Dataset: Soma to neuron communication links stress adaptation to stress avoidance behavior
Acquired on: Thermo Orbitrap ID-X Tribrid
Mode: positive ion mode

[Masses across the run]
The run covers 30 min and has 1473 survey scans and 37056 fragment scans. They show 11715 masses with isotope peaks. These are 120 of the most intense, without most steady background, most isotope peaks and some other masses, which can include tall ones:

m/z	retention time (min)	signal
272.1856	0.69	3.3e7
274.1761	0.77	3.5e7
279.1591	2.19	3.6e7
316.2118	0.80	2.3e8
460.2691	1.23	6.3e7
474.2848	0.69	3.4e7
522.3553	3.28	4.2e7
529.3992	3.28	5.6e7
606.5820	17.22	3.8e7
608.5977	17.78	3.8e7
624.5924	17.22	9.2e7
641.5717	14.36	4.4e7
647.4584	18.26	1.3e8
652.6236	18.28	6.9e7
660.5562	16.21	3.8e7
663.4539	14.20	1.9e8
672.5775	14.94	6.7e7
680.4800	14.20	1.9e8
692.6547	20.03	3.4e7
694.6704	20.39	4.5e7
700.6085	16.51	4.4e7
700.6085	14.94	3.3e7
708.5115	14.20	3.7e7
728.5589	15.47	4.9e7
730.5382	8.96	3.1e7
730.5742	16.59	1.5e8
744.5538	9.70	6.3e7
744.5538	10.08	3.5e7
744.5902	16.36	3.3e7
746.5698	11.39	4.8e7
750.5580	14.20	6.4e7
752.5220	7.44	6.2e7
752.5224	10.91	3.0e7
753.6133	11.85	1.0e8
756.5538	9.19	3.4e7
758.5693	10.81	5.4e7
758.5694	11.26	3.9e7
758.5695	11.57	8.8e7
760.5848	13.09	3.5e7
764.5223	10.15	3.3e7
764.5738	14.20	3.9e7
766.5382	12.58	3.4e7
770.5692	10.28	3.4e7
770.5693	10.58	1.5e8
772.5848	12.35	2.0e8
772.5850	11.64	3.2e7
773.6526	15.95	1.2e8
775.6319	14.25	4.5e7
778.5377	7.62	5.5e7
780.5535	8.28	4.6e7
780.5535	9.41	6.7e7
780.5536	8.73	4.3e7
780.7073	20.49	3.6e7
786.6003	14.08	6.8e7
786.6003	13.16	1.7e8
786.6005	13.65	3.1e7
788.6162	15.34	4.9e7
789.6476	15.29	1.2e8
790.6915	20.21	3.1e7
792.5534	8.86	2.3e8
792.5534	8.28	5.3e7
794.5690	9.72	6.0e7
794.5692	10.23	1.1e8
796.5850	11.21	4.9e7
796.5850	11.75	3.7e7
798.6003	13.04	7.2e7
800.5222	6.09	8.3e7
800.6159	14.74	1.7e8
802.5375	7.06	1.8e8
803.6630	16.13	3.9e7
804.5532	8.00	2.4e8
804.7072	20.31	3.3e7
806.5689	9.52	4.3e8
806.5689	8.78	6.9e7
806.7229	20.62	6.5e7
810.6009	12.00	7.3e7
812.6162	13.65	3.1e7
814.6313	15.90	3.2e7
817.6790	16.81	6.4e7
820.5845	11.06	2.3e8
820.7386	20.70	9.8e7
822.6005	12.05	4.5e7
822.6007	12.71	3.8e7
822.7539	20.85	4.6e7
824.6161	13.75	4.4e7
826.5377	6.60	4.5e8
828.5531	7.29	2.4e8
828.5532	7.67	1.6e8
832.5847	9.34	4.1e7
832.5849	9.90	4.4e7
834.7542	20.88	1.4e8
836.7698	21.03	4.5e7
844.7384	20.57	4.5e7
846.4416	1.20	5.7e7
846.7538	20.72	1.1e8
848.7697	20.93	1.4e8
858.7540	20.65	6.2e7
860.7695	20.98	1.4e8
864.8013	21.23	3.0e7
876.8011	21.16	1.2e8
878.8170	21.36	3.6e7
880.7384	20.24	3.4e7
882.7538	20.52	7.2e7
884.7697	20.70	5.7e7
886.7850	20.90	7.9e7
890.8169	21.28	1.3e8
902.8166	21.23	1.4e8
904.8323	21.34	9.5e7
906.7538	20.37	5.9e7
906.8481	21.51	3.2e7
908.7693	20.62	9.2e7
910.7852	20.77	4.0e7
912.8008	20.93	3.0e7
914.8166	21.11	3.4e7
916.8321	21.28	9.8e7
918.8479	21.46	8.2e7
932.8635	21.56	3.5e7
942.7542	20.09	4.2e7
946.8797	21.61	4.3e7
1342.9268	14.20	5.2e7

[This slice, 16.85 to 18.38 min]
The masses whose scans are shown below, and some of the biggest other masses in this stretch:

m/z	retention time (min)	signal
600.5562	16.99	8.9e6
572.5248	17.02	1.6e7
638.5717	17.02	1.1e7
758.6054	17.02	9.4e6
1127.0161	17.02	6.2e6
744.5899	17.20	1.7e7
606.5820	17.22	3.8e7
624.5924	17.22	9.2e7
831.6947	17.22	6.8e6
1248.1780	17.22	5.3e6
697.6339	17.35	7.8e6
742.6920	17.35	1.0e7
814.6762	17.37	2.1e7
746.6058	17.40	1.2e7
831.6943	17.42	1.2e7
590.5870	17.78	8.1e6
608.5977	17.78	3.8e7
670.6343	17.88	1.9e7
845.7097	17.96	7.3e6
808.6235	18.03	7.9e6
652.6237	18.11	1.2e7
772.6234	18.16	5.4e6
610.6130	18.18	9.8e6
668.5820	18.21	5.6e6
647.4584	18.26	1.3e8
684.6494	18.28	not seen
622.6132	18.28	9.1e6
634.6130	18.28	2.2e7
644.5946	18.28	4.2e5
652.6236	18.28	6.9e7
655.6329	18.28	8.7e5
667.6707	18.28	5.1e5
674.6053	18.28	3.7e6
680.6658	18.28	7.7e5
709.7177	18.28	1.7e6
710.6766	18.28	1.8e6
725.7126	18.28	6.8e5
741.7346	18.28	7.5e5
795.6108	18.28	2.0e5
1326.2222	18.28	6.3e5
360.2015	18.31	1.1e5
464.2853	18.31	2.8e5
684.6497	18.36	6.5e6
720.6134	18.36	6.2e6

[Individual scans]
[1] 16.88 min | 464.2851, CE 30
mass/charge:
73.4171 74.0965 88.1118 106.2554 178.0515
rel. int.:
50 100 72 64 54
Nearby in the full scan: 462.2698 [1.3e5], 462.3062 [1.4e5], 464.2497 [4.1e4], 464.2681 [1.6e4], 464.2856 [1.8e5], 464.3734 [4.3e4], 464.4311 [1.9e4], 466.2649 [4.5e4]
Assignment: Ion formula probably C22H42NO9+. Another ion of the same compound would help confirm this.
Assigned peaks:
  88.1118 = C5H14N+
  74.0965 = C4H12N+

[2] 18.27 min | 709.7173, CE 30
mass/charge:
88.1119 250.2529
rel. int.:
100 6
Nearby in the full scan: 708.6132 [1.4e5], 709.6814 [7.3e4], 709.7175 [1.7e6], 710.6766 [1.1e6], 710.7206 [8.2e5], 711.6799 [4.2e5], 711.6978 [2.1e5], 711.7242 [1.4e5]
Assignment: Small ions: 88.1119 C5H14N+. Candidate ion formulas, none certain: C45H93N2O3+ 0.47.

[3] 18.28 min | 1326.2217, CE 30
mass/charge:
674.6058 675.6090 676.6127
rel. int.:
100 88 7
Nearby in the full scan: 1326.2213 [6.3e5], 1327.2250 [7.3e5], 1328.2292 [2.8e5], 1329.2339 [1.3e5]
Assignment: The ion is C82H162N2NaO8+. Another ion of the same compound would help confirm this. Some main peaks are unassigned, so the spectrum may be mixed.

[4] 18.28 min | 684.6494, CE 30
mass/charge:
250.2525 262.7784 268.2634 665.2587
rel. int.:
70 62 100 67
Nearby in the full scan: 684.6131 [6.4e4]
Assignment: Probably Cer 42:0;O4, C42H85NO5, as [M+H]+.
Assigned peaks:
  268.2634 = C17H34NO+
  250.2525 = C17H32N+

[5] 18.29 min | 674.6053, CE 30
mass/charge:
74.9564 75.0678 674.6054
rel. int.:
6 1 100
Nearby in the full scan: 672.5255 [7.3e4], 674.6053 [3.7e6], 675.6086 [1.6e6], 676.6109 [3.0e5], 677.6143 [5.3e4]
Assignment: The ion is C41H81NNaO4+. Another ion of the same compound would help confirm this.

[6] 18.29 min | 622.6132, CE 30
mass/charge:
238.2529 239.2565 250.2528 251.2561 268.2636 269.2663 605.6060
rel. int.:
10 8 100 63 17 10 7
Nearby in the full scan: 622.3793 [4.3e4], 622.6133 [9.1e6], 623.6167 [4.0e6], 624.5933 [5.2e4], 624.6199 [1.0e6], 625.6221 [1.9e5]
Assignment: Ion C40H80NO3+, likely [M+H]+ of C40H79NO3; structure open. Class: Sphingolipids.
Assigned peaks:
  268.2636 = C17H34NO+
  250.2528 = C17H32N+
  238.2529 = C16H32N+

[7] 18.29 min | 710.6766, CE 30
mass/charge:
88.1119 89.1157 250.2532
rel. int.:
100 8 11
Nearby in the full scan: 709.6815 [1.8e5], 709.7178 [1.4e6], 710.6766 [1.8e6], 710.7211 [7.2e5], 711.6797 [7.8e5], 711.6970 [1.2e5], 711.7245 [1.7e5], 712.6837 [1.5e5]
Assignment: Small ions: 88.1119 C5H14N+. Candidate ion formulas, none certain: C43H88N3O4+ 0.10.

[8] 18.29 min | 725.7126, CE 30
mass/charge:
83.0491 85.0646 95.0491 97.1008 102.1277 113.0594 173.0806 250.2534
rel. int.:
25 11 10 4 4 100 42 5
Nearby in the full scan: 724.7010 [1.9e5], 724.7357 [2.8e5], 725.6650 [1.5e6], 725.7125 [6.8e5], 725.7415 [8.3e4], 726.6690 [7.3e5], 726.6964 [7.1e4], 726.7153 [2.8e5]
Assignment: Small ions: 173.0806 C8H13O4+, 113.0594 C6H9O2+, 95.0491 C6H7O+, 85.0646 C5H9O+, 83.0491 C5H7O+. The spectrum may be mixed.

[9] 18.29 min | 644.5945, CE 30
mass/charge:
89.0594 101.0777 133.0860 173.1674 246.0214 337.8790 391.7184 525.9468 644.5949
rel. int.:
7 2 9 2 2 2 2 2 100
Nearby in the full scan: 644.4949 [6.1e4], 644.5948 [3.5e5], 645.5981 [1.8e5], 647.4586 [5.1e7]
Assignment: Appears at about the same time as scan 6, and together they fit one molecule, C40H79NO3, as [M+H]+ there and [M+Na]+ here. A weak lead: Cer 40:1;O2, C40H79NO3, [M+Na]+. A better scan would help confirm this.

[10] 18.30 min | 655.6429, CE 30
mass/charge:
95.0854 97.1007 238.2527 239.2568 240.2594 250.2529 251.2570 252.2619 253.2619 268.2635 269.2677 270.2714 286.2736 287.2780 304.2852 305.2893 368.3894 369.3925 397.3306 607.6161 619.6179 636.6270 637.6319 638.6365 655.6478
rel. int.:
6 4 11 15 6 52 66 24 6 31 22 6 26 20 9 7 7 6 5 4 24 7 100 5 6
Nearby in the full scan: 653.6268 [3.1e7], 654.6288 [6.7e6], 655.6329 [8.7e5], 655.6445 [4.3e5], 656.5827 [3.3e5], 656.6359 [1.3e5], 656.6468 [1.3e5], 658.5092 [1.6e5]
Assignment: Mass differences fit H2O to 637.6319. Small ions: 95.0854 C7H11+. The spectrum may be mixed.

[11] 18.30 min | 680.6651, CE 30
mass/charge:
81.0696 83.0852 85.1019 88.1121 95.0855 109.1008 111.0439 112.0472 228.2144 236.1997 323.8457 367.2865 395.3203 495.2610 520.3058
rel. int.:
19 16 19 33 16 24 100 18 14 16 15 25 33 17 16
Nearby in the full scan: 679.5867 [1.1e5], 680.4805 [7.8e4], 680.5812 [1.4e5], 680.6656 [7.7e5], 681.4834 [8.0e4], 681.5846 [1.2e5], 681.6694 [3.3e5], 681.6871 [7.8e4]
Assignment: Small ions: 111.0439 C6H7O2+, 109.1008 C8H13+, 95.0855 C7H11+, 88.1121 C5H14N+, 83.0852 C6H11+, 81.0696 C6H9+.

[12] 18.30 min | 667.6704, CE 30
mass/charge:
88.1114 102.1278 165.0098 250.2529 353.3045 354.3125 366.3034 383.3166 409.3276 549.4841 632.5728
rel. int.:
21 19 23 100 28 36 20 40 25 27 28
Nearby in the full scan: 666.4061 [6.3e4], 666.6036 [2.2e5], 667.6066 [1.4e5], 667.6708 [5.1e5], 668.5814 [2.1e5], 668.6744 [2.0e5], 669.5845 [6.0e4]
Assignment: A weak lead: Cer 42:1;O2, C42H83NO3, [M+NH4]+.
Assigned peaks:
  353.3045 = C22H41O3+
  250.2529 = C17H32N+
  102.1278 = C6H16N+
  88.1114 = C5H14N+

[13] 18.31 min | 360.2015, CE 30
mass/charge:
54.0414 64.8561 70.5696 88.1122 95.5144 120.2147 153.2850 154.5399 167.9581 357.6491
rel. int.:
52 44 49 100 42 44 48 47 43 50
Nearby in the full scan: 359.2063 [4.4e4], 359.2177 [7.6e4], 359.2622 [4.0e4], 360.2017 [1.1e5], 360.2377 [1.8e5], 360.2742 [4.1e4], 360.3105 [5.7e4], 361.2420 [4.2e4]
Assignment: Ion formula probably C17H30NO7+. Another ion of the same compound would help confirm this. Some main peaks are unassigned, so the spectrum may be mixed. The spectrum may be mixed.

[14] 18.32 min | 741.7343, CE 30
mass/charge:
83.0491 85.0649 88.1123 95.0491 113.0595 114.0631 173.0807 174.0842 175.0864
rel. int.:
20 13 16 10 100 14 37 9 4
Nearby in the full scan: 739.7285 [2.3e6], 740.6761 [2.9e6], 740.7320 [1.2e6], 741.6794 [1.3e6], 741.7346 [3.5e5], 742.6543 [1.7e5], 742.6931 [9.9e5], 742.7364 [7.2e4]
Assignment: Small ions: 173.0807 C8H13O4+, 113.0595 C6H9O2+, 95.0491 C6H7O+, 88.1123 C5H14N+, 85.0649 C5H9O+, 83.0491 C5H7O+. The spectrum may be mixed.

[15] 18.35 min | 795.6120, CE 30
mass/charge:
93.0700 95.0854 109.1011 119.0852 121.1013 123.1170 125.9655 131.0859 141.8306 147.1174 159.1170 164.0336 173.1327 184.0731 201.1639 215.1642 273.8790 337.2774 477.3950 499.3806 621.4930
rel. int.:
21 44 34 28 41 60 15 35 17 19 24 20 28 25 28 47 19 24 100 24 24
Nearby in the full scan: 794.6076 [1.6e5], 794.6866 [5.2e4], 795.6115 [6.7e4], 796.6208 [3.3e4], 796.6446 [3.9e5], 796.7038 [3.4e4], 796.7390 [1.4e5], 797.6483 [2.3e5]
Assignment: Small ions: 164.0336 C8H6NO3+, 159.1170 C12H15+, 123.1170 C9H15+, 121.1013 C9H13+, 119.0852 C9H11+, 109.1011 C8H13+, 95.0854 C7H11+, 93.0700 C7H9+.

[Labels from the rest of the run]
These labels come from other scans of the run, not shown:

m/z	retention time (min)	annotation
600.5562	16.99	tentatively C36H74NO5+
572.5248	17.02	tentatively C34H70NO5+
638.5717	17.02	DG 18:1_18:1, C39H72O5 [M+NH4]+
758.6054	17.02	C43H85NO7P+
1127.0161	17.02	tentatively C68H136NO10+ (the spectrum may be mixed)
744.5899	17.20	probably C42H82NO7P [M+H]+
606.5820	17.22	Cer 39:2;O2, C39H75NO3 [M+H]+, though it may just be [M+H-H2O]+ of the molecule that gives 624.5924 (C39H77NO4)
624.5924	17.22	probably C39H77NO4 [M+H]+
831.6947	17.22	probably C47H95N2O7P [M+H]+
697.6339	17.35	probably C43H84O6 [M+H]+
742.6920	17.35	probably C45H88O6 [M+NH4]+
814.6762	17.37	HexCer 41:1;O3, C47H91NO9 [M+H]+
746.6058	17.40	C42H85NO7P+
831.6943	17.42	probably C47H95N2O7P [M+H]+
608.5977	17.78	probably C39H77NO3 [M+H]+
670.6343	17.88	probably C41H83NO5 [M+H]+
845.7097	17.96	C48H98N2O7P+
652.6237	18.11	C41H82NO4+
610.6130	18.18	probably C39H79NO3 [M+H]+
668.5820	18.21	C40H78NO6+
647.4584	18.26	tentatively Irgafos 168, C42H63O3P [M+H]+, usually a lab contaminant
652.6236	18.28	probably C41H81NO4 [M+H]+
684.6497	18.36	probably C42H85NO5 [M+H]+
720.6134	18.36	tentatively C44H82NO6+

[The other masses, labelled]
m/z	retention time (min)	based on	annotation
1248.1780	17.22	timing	probably [2M+H]+ of the molecule that gives 624.5924 (C39H77NO4)
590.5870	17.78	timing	probably [M+H-H2O]+ of the molecule that gives 608.5977 (C39H77NO3)
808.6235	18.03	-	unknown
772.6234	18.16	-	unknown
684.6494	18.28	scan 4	likely Cer 42:0;O4, C42H85NO5 [M+H]+ (not in the survey scan, so doubtful)
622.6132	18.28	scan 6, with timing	probably [M+H]+ of the molecule that gives 644.5946 (tentatively Cer 40:1;O2)
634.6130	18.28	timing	probably [M+H-H2O]+ of the molecule that gives 652.6236 (C41H81NO4)
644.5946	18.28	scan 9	tentatively Cer 40:1;O2, C40H79NO3 [M+Na]+
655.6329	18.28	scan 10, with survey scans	probably an isotope peak of 652.6236
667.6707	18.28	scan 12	tentatively Cer 42:1;O2, C42H83NO3 [M+NH4]+
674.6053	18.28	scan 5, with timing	probably [M+Na]+ of the molecule that gives 652.6236 (C41H81NO4)
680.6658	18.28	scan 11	unknown
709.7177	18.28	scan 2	unknown
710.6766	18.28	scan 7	unknown
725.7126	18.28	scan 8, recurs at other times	unknown (perhaps background, or a peak's tail)
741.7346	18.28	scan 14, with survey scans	probably an isotope peak of 739.7284
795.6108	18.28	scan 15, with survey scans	probably an isotope peak of 794.6072
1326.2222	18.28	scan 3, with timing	probably [2M+Na]+ of the molecule that gives 652.6236 (C41H81NO4)
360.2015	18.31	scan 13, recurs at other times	tentatively C17H30NO7+ (the spectrum may be mixed) (perhaps background, or a peak's tail)
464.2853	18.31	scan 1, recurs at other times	tentatively C22H42NO9+ (perhaps background, or a peak's tail)

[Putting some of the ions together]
- At 17.22 min, 2 masses probably come from one molecule, C39H77NO4: 624.5924 [M+H]+ and 1248.1780 [2M+H]+.
- At 17.78 min, 2 masses probably come from one molecule, C39H77NO3: 608.5977 [M+H]+ and 590.5870 [M+H-H2O]+.
- At 18.28 min, 2 masses probably come from one molecule, tentatively Cer 40:1;O2 (C40H79NO3): 644.5946 [M+Na]+ and 622.6132 [M+H]+.
- At 18.28 min, 4 masses probably come from one molecule, C41H81NO4: 652.6236 [M+H]+, 674.6053 [M+Na]+, 634.6130 [M+H-H2O]+ and 1326.2222 [2M+Na]+.